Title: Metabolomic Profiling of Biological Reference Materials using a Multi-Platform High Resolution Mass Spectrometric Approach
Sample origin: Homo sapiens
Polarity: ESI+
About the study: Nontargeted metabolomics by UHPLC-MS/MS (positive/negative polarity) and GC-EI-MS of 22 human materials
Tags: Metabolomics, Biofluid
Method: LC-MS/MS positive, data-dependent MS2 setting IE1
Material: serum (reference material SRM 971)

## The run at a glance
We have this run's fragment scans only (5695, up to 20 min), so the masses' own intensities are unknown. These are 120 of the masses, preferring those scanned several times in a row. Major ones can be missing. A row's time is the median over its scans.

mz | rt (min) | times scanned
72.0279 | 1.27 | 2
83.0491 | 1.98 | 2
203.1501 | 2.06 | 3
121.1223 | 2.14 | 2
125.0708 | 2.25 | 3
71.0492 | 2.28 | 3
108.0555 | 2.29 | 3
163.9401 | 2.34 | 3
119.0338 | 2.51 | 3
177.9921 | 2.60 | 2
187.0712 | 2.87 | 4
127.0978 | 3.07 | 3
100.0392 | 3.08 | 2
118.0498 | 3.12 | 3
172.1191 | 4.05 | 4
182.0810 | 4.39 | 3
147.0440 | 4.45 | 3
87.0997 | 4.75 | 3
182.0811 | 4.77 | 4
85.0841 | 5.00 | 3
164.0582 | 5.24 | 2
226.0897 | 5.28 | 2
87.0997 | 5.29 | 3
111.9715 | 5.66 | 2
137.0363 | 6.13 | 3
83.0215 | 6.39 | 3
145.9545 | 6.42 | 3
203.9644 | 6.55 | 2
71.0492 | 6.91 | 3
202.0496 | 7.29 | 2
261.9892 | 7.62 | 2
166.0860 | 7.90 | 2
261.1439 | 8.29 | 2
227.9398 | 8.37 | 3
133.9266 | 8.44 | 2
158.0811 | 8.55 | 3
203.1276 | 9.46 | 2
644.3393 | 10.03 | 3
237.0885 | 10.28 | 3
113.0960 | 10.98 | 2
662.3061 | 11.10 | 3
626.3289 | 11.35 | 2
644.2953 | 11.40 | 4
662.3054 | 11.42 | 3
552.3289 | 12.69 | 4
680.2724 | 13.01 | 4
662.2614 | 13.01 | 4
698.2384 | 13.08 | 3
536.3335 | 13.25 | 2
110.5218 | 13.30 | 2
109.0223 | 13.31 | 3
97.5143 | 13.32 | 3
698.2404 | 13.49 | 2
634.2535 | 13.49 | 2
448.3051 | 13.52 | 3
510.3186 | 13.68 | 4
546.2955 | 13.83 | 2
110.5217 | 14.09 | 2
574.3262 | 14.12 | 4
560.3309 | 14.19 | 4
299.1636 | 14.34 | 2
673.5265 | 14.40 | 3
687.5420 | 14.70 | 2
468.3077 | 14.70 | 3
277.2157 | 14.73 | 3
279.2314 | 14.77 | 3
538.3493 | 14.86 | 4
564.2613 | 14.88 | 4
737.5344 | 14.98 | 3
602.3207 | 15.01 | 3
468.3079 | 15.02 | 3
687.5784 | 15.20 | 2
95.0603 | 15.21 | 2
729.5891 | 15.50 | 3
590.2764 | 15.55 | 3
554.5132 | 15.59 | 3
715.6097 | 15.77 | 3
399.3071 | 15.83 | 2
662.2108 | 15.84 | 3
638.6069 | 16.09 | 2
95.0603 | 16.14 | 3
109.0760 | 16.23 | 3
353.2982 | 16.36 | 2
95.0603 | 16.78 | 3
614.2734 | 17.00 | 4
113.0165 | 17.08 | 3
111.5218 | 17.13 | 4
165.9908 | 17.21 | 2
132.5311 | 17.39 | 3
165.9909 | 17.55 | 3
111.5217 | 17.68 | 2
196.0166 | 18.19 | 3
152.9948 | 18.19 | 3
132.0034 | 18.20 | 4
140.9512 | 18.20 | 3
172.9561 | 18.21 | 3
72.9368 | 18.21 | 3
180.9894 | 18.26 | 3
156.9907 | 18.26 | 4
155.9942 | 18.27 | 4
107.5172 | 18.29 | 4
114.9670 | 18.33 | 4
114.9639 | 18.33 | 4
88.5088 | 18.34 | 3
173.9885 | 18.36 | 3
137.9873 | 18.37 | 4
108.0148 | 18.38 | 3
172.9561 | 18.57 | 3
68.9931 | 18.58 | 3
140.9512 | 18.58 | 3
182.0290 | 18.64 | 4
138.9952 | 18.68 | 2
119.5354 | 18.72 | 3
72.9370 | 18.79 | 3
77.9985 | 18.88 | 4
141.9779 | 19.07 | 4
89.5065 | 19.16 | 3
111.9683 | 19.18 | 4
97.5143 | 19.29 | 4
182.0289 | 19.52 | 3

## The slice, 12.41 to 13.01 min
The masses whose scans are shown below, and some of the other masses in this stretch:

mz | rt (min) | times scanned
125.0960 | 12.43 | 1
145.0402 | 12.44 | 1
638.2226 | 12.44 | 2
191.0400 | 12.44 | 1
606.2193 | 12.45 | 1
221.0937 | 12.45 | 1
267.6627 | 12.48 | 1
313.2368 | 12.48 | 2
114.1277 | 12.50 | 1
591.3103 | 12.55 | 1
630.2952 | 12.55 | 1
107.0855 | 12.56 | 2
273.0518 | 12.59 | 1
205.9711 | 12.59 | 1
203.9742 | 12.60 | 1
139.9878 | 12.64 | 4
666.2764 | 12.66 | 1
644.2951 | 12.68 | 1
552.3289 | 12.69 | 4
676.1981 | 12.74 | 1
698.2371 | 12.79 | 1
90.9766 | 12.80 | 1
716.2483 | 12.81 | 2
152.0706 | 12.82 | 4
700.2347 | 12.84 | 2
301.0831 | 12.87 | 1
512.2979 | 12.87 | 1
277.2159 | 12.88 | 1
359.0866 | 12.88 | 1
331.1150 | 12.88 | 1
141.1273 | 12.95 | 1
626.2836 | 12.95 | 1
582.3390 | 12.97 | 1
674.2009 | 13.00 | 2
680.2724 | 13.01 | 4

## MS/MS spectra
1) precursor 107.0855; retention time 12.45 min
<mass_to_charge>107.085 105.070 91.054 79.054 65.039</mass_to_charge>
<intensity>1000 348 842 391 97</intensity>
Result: The ion is C8H11+.
Fragment ions: 65.039: C5H5+; 79.054: C6H7+; 91.054: C7H7+; 107.085: C8H11+ precursor
Candidates for C8H12O [M+H-H2O]+, with the chance of each: 2,5-dimethylcyclohexa-2,4-dien-1-ol, CC1=CC=C(C)C(O)C1 0.07; 1,5-dimethylcyclohexa-2,4-dien-1-ol, CC1=CC=CC(C)(O)C1 0.06; 1,4-dimethylcyclohexa-2,4-dien-1-ol, CC1=CCC(C)(O)C=C1 0.05; other 0.82

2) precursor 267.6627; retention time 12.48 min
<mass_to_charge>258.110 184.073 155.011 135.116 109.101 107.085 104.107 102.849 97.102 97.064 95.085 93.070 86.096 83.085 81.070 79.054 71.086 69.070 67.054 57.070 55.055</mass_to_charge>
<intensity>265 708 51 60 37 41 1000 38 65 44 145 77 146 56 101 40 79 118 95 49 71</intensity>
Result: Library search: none. No confident formula. Fragments with one fitting formula: 67.054 C5H7+, 55.055 C4H7+.

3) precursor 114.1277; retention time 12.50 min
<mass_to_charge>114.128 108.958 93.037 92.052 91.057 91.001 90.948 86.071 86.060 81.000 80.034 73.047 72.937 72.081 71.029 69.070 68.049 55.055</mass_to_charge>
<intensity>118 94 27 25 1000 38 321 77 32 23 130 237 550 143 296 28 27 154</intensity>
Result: C7H16N+; most likely C7H15N as [M+H]+. No structure assigned. Some main peaks are unassigned, so the spectrum may be mixed.

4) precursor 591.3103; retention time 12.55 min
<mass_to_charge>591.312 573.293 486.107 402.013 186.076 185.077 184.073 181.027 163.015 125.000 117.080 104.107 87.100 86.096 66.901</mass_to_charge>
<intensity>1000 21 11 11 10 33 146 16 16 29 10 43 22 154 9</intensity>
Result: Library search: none. No confident formula. Fragments with one fitting formula: 104.107 C5H14NO+, 86.096 C5H12N+. Possible markers: 104.107 (choline).

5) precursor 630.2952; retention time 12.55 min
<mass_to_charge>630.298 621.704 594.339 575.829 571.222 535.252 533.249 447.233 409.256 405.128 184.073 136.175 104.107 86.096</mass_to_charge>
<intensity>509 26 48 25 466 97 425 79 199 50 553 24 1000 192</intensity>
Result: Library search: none. No confident formula. Mass differences fit C3H9N to 571.222. Fragments with one fitting formula: 104.107 C5H14NO+, 86.096 C5H12N+. Possible markers: 104.107 (choline).

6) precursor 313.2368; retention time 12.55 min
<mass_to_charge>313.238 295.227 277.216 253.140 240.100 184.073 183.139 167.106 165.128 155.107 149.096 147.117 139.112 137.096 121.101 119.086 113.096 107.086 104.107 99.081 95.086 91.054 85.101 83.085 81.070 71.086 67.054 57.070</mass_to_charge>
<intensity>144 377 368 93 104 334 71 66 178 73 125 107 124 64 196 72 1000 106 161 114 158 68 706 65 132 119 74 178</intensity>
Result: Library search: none. No confident formula. Mass differences fit H2O to 295.227, 2 H2O to 277.216. Fragments with one fitting formula: 165.128 C11H17O+, 155.107 C9H15O2+, 139.112 C9H15O+, 137.096 C9H13O+, 121.101 C9H13+, 113.096 C7H13O+, 107.086 C8H11+, 104.107 C5H14NO+, 99.081 C6H11O+, 95.086 C7H11+, 91.054 C7H7+, 85.101 C6H13+, 83.085 C6H11+, 81.070 C6H9+, 71.086 C5H11+, 67.054 C5H7+, 57.070 C4H9+. Possible markers: 104.107 (choline).

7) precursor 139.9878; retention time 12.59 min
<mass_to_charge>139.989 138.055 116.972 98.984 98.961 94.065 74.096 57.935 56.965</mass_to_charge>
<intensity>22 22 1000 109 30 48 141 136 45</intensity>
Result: Likely inorganic or metal-containing ion.

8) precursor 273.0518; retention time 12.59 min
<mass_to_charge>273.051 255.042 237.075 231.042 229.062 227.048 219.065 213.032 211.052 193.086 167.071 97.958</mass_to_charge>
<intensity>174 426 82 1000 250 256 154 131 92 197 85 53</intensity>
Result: The ion is C12H14ClO5+.
Fragment ions: 167.071: C9H11O3+; 193.086: C11H13O3+; 211.052: C11H12ClO2+; 213.032: C10H10ClO3+; 219.065: C12H11O4+; 227.048: C11H12ClO3+; 229.062: C11H14ClO3+; 231.042: C10H12ClO4+; 237.075: C12H13O5+; 255.042: C12H12ClO4+; 273.051: C12H14ClO5+ precursor

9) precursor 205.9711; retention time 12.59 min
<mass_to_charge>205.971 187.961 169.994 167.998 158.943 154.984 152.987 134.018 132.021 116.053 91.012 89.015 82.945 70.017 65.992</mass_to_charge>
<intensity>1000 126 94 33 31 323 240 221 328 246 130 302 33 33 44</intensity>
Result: The ion is C5H9Cl3NO+. The selected precursor is its M+2 isotope peak.

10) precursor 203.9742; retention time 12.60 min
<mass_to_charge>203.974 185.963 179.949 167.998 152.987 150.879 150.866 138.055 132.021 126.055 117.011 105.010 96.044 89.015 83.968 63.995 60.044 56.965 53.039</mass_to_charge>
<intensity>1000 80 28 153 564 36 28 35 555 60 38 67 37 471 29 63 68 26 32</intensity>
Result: C5H9Cl3NO+; most likely C5H8Cl3NO as [M+H]+. No structure assigned.
Fragment ions: 53.039: C4H5+; 60.044: C2H6NO+; 63.995: CH3ClN+; 89.015: C4H6Cl+; 105.010: C4H6ClO+; 152.987: C5H7Cl2O+; 167.998: C5H8Cl2NO+; 185.963: C5H7Cl3N+; 203.974: C5H9Cl3NO+ precursor

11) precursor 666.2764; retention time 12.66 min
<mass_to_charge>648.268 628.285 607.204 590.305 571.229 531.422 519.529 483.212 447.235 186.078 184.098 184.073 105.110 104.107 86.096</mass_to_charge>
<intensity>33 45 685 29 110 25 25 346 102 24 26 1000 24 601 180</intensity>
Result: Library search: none. No confident formula. Mass differences fit C3H9N to 607.204. Fragments with one fitting formula: 104.107 C5H14NO+, 86.096 C5H12N+. Possible markers: 104.107 (choline).

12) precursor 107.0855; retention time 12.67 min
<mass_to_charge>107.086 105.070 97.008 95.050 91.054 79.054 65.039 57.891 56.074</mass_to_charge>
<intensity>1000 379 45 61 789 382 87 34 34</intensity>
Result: The ion is C8H11+.
Fragment ions: 65.039: C5H5+; 79.054: C6H7+; 91.054: C7H7+; 107.086: C8H11+ precursor

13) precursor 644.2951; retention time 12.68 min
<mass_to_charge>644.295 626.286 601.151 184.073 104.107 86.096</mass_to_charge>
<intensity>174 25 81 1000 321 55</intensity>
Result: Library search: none. Tentative formulas, best first: C36H42N3O8+, score 0.29. Fragments with one fitting formula: 104.107 C5H14NO+, 86.096 C5H12N+. Possible markers: 104.107 (choline).

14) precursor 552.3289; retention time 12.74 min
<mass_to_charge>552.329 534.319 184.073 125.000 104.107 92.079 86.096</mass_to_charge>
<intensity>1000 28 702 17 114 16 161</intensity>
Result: A weak lead: LPC 18:2;O2, C26H50NO9P, [M+H]+.
Fragment ions: 86.096: C5H12N+; 104.107: C5H14NO+; 184.073: C5H15NO4P+; 534.319: C26H49NO8P+; 552.329: C26H51NO9P+ precursor

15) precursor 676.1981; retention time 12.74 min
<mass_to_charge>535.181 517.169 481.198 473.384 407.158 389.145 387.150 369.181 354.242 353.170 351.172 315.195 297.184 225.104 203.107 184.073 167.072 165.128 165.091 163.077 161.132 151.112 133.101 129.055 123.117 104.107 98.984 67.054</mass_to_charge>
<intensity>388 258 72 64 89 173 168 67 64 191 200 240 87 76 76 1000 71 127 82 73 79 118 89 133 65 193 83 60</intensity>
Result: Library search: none. Tentative formulas, best first: C30H34N3O15+, score 0.31. Mass differences fit C2H8NO4P to 535.181. Fragments with one fitting formula: 165.128 C11H17O+, 165.091 C10H13O2+, 161.132 C12H17+, 151.112 C10H15O+, 133.101 C10H13+, 129.055 C6H9O3+, 123.117 C9H15+, 104.107 C5H14NO+, 67.054 C5H7+. Possible markers: 104.107 (choline).

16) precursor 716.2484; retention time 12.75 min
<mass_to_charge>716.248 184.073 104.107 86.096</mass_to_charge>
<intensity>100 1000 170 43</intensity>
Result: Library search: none. Tentative formulas, best first: C42H38NO10+, score 0.87. If right, neutral C42H37NO10, [M+H]+. Under C42H38NO10+: fragments: 104.107 C5H14NO+, 86.096 C5H12N+.

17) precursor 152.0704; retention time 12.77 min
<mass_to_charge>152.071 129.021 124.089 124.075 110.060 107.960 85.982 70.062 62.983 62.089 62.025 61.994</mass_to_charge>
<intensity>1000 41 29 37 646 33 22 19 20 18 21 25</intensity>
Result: [M+H]+ of C8H9NO2, probably Acetaminophen, CC(=O)Nc1ccc(O)cc1. This scan alone may not settle the call.
Fragment ions: 110.060: C6H8NO+; 124.075: C7H10NO+; 152.071: C8H10NO2+ precursor
Candidates for C8H9NO2 [M+H]+, with the chance of each: Acetaminophen, CC(=O)Nc1ccc(O)cc1 0.72; other 0.28

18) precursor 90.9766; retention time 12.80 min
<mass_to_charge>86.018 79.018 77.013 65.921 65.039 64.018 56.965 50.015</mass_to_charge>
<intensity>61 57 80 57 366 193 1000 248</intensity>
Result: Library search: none. No confident formula.

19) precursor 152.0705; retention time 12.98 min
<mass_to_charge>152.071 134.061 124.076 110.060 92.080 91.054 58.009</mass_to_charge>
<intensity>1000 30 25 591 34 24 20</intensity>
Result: The ion is C8H10NO2+.
Fragment ions: 91.054: C7H7+; 110.060: C6H8NO+; 124.076: C7H10NO+; 134.061: C8H8NO+; 152.071: C8H10NO2+ precursor

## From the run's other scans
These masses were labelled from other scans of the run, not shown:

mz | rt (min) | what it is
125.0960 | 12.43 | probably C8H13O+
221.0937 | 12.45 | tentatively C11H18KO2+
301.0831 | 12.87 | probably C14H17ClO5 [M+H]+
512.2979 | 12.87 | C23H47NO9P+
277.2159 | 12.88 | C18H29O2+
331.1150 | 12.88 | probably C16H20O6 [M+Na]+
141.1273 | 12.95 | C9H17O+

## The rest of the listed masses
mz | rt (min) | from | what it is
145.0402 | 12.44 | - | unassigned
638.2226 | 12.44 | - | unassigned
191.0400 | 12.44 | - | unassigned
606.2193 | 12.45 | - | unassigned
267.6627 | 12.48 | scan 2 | unassigned
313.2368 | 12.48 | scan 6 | unassigned
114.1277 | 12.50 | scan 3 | probably C7H15N [M+H]+ (the spectrum may be mixed)
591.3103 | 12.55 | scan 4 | unassigned
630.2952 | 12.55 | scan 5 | unassigned
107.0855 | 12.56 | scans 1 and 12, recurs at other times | C8H11+ (perhaps background, or a peak's tail)
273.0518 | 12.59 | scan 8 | C12H14ClO5+
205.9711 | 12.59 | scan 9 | perhaps an isotope peak of C5H9Cl3NO+
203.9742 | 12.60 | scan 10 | probably C5H8Cl3NO [M+H]+
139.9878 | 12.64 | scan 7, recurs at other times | probably an inorganic or metal-containing ion (perhaps background, or a peak's tail)
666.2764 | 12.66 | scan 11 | unassigned
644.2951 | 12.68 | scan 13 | unassigned
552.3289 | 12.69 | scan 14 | tentatively LPC 18:2;O2, C26H50NO9P [M+H]+
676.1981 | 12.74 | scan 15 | unassigned
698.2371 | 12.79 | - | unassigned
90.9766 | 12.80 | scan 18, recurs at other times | unassigned (perhaps background, or a peak's tail)
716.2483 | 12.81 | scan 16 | unassigned
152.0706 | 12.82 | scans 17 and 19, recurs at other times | likely Acetaminophen, C8H9NO2 [M+H]+ (perhaps background, or a peak's tail)
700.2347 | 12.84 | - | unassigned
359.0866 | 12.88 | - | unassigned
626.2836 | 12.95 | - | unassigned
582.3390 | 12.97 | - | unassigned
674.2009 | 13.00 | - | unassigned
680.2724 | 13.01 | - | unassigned